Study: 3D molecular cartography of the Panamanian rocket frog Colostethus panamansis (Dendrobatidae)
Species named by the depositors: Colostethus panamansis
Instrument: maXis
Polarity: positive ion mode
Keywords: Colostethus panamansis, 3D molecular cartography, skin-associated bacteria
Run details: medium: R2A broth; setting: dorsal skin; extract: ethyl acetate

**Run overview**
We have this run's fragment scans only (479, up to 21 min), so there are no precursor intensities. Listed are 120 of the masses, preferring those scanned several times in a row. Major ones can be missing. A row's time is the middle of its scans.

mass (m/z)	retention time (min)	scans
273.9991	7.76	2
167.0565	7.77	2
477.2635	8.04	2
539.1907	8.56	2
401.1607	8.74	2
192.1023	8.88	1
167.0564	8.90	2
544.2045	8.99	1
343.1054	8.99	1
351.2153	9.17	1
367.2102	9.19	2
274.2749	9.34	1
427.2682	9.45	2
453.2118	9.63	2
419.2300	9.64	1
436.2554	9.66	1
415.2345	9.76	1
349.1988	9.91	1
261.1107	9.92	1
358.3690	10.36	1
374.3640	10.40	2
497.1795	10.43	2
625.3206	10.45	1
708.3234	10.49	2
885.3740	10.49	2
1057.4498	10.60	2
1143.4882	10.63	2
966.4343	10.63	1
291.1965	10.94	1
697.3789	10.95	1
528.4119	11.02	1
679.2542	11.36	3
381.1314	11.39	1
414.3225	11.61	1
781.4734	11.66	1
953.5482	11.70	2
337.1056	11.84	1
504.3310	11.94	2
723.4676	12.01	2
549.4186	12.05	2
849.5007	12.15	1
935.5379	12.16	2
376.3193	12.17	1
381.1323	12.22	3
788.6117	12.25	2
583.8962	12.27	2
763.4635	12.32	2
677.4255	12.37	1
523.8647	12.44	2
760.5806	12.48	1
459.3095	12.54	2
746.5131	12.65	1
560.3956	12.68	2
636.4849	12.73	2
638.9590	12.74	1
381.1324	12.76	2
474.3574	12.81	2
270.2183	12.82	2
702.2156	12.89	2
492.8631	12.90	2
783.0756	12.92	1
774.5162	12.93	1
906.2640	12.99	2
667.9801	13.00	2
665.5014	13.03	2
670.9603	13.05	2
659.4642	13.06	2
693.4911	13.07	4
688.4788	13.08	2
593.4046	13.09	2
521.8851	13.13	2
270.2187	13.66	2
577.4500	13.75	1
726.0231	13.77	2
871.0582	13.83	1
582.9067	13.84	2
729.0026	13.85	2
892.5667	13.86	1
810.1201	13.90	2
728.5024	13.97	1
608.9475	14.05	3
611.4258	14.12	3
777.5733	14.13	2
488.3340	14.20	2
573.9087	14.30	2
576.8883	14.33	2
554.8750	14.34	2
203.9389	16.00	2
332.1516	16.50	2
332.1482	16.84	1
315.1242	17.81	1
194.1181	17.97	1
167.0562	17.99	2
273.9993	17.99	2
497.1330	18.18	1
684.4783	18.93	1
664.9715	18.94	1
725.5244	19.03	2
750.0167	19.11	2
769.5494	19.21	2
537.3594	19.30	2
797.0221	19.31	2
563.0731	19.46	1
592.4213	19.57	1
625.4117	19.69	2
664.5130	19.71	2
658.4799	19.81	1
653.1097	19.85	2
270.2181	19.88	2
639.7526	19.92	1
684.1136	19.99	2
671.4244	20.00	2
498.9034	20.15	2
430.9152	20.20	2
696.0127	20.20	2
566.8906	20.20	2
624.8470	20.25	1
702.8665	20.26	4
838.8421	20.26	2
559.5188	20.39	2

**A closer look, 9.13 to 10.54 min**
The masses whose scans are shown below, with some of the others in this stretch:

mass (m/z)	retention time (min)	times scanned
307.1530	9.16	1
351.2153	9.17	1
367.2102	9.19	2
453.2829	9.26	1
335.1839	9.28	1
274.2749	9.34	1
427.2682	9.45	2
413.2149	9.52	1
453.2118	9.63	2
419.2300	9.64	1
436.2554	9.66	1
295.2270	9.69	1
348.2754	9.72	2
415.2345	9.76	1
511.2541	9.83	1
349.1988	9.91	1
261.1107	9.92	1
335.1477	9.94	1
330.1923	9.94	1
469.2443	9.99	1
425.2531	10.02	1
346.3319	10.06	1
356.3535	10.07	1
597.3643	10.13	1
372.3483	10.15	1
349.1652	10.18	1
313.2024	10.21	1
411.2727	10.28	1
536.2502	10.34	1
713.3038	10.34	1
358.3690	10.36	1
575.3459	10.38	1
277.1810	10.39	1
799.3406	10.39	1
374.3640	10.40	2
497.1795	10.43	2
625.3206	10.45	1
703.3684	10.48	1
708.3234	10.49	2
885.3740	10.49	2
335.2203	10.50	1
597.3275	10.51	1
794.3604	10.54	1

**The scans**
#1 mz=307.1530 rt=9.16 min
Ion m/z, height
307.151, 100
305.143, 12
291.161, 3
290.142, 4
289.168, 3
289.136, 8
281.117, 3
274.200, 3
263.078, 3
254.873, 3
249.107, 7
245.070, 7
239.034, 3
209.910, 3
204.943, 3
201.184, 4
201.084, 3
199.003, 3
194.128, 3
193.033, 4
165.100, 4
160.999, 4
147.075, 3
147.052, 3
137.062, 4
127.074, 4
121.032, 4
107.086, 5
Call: Best ion formula, uncertain: C15H24NaO5+. This ion alone may not settle the call.

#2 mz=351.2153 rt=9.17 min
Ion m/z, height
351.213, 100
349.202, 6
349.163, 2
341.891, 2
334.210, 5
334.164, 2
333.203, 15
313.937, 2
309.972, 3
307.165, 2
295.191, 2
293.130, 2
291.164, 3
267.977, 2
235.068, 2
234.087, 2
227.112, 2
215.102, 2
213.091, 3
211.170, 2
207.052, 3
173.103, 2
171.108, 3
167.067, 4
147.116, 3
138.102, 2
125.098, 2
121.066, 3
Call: Best ion formula, uncertain: C20H31O5+. This scan alone may not settle the call.

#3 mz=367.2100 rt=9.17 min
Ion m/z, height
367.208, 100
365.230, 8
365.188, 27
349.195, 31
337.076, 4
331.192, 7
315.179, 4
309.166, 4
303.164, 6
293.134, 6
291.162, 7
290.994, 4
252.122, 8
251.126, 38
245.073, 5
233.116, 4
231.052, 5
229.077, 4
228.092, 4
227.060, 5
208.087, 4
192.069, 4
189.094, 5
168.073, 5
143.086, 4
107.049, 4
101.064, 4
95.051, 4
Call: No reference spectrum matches. No formula scored well. Neutral losses: 2 H2O to 331.192. Small ions: 95.051 C6H7O+.

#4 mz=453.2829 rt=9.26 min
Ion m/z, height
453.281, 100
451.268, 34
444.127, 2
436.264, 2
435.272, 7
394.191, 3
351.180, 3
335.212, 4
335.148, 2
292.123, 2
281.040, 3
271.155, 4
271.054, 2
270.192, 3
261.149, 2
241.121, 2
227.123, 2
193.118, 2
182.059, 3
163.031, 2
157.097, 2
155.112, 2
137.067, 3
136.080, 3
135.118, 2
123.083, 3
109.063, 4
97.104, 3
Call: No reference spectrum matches. No formula scored well. Neutral losses: H2O to 435.272. Small ions: 135.118 C10H15+.

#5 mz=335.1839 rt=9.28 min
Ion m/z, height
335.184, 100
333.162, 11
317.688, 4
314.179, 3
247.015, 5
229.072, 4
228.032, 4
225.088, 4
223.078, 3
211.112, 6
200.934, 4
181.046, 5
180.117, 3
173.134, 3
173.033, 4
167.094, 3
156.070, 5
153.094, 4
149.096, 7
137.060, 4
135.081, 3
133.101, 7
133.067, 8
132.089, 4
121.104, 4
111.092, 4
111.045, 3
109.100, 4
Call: Best ion formula, uncertain: C19H27O5+. The call may need more than this one scan.

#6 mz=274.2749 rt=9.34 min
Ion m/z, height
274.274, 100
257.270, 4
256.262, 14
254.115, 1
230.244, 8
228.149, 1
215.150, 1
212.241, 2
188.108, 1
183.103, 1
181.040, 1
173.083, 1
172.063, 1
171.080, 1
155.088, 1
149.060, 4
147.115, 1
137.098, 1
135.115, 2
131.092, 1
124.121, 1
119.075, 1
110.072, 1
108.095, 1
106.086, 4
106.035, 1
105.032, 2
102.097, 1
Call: Ion C16H36NO2+, likely [M+H]+ of C16H35NO2; structure open. Estimated probability 0.70.
Assigned peaks:
  106.086 C4H12NO2+ (loss of C12H24)
  256.262 C16H34NO+ (loss of H2O)
  274.274 C16H36NO2+ (precursor)

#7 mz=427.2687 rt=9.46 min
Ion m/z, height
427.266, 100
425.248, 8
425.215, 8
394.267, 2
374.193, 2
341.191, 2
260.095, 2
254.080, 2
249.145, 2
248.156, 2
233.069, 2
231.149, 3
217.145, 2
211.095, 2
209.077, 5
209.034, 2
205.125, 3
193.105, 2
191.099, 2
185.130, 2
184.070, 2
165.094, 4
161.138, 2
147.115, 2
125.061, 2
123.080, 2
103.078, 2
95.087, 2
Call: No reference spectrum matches. No formula scored well. Small ions: 125.061 C7H9O2+, 95.087 C7H11+.

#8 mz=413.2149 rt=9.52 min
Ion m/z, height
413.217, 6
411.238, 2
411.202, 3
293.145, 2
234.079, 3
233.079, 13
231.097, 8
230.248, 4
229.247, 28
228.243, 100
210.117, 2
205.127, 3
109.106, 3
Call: Best ion formula, uncertain: C19H34NaO8+.

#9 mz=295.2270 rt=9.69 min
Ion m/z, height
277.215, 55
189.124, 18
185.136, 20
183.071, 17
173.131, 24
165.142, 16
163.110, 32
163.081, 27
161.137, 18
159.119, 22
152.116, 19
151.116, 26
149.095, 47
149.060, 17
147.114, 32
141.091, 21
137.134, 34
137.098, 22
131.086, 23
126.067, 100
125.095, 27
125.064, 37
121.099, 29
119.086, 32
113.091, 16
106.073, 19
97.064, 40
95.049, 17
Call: The ion is C18H31O3+.

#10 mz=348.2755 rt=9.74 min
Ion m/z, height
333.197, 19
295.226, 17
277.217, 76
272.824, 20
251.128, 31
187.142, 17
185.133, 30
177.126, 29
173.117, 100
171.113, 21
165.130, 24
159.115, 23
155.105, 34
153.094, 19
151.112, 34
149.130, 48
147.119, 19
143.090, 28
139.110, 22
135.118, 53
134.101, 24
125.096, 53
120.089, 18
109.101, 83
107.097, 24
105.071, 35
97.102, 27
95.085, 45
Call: Ion C18H38NO5+, likely [M+NH4]+ of C18H34O5; structure open. Estimated probability 0.75.
Assigned peaks:
  95.085 C7H11+
  97.102 C7H13+
  105.071 C8H9+
  109.101 C8H13+
  125.096 C8H13O+
  135.118 C10H15+
  139.110 C9H15O+
  151.112 C10H15O+
  155.105 C9H15O2+
  159.115 C12H15+
  173.117 C9H17O3+ (loss of C9H21NO2)
  177.126 C12H17O+
  185.133 C14H17+
  277.217 C18H29O2+
  295.226 C18H31O3+ (loss of 2 H2O + NH3)

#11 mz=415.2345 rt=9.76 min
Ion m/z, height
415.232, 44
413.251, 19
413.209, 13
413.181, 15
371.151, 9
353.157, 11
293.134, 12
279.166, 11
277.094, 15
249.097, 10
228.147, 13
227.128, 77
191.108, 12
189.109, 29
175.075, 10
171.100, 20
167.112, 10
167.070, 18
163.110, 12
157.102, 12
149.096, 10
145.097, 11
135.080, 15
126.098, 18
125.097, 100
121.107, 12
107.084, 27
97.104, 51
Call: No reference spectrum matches. No formula scored well.

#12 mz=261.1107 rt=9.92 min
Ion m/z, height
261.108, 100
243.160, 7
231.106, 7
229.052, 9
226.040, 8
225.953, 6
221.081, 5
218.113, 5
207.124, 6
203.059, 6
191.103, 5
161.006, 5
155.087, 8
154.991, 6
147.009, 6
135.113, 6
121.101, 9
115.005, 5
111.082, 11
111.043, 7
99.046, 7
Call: Best ion formula, uncertain: C13H18NaO4+. This ion alone may not settle the call.

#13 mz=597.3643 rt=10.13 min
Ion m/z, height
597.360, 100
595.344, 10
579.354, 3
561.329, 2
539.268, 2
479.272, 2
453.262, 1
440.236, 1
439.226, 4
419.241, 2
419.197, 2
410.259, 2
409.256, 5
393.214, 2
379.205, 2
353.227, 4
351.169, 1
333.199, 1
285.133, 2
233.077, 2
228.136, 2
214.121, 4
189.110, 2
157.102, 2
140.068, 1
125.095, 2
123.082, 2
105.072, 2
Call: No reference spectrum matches. Ranked ion formulas (unconfirmed): C33H49N4O6+, score 0.15. Neutral losses: H2O to 579.354.

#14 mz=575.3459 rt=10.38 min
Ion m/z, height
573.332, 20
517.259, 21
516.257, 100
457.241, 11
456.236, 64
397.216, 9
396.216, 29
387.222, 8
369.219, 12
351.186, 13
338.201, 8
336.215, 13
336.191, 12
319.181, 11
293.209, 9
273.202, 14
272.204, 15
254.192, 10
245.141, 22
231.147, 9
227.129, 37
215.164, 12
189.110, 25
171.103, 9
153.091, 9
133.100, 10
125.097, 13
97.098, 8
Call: Best ion formula, uncertain: C29H51O11+. This scan alone may not settle the call.

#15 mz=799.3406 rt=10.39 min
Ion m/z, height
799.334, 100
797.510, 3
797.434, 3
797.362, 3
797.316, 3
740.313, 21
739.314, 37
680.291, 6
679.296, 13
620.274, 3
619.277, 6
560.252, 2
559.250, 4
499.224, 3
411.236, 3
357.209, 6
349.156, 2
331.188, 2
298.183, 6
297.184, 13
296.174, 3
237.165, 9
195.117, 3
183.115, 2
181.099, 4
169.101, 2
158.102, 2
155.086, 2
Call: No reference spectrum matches. No formula scored well. Neutral losses: C2H4O2 to 739.314, C6H12O6 to 619.277.

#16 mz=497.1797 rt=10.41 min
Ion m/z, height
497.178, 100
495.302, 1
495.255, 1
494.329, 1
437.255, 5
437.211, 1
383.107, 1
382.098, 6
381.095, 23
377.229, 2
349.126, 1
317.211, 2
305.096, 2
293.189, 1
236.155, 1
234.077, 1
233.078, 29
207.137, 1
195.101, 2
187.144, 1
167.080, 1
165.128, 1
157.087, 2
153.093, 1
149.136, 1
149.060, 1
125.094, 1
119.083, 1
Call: Ion C25H30NaO9+, likely [M+Na]+ of C25H30O9; structure open. Estimated probability 0.88.
Assigned peaks:
  153.093 C9H13O2+
  157.087 C8H13O3+
  165.128 C11H17O+
  233.078 C11H14NaO4+
  305.096 C14H18NaO6+ (loss of C11H12O3)
  381.095 C19H18NaO7+ (loss of C6H12O2)
  383.107 C19H20NaO7+ (loss of C6H10O2)
  497.178 C25H30NaO9+ (precursor)

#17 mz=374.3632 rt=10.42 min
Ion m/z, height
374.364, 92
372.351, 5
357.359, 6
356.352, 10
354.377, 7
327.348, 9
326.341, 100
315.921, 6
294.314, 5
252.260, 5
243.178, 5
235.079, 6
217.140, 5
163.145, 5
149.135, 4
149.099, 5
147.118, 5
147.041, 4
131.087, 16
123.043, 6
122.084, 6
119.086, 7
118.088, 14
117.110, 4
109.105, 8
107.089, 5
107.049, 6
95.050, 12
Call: Best ion formula, uncertain: C22H48NO3+. Estimated probability 0.64.
Assigned peaks:
  95.050 C6H7O+
  118.088 C5H12NO2+
  119.086 C9H11+
  147.118 C11H15+
  294.314 C20H40N+
  326.341 C21H44NO+ (loss of CH4O2)
  356.352 C22H46NO2+ (loss of H2O)
  374.364 C22H48NO3+ (precursor)

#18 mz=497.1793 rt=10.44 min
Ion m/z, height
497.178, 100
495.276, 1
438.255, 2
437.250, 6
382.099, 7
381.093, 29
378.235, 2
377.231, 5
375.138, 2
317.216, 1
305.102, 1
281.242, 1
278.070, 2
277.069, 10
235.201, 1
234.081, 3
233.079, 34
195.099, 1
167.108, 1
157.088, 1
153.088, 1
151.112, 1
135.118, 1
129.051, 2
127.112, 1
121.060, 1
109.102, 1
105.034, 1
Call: Ion C25H30NaO9+, likely [M+Na]+ of C25H30O9; structure open. Estimated probability 0.88.
Assigned peaks:
  127.112 C8H15O+
  129.051 C4H10NaO3+
  375.138 C18H24NaO7+ (loss of C7H6O2)
  381.093 C19H18NaO7+ (loss of C6H12O2)
  497.178 C25H30NaO9+ (precursor)

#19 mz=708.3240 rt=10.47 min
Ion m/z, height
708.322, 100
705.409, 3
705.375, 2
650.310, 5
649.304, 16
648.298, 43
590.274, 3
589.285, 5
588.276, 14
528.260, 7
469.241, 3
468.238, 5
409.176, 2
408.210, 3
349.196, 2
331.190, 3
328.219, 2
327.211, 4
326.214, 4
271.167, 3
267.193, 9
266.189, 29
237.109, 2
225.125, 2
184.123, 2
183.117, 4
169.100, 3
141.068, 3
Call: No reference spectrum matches. Ranked ion formulas (unconfirmed): C35H50NO14+, score 0.16. Neutral losses: C2H4O2 to 648.298, C6H12O6 to 528.260.

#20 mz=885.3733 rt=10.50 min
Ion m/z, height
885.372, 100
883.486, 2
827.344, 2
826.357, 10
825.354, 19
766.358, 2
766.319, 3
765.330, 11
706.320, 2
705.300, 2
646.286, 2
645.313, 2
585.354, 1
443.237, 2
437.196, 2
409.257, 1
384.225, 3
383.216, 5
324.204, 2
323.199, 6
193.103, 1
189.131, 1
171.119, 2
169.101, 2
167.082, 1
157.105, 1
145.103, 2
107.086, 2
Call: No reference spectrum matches. No formula scored well. Neutral losses: C2H4O2 to 825.354. Small ions: 107.086 C8H11+.

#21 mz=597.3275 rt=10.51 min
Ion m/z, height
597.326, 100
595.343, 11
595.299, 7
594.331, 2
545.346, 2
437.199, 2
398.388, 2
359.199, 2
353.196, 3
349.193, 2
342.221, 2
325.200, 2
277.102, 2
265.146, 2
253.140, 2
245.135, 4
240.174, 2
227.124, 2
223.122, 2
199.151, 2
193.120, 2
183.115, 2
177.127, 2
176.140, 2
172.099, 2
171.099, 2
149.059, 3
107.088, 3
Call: Best ion formula, uncertain: C29H50NaO11+. This scan alone may not settle the call.

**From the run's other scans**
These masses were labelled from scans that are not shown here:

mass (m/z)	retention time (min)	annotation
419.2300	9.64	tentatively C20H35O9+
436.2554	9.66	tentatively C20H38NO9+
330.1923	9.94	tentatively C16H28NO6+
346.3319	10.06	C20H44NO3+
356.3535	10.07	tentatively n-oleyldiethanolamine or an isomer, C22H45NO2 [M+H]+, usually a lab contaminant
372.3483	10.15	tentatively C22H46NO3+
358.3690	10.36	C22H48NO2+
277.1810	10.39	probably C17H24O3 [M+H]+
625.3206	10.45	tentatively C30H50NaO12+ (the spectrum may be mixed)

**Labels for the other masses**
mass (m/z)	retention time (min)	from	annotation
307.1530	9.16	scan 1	tentatively C15H24NaO5+
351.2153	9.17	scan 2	tentatively C20H31O5+
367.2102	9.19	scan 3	unlabelled
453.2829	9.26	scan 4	unlabelled
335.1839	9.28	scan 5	tentatively C19H27O5+
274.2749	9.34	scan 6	probably C16H35NO2 [M+H]+
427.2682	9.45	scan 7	unlabelled
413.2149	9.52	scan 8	tentatively C19H34NaO8+
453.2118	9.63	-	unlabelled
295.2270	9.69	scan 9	probably C18H31O3+
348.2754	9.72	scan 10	probably C18H34O5 [M+NH4]+
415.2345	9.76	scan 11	unlabelled
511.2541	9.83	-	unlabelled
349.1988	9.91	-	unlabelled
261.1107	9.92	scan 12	tentatively C13H18NaO4+
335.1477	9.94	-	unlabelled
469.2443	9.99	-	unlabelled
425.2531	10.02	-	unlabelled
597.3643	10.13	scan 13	unlabelled
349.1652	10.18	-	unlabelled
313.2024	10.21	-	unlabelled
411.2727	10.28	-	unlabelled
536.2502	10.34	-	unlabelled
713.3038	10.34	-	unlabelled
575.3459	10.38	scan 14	tentatively C29H51O11+
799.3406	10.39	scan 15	unlabelled
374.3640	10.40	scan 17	tentatively C22H48NO3+
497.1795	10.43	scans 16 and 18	probably C25H30O9 [M+Na]+
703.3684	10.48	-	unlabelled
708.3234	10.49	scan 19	unlabelled
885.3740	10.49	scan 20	unlabelled
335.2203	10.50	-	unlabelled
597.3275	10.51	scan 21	tentatively C29H50NaO11+
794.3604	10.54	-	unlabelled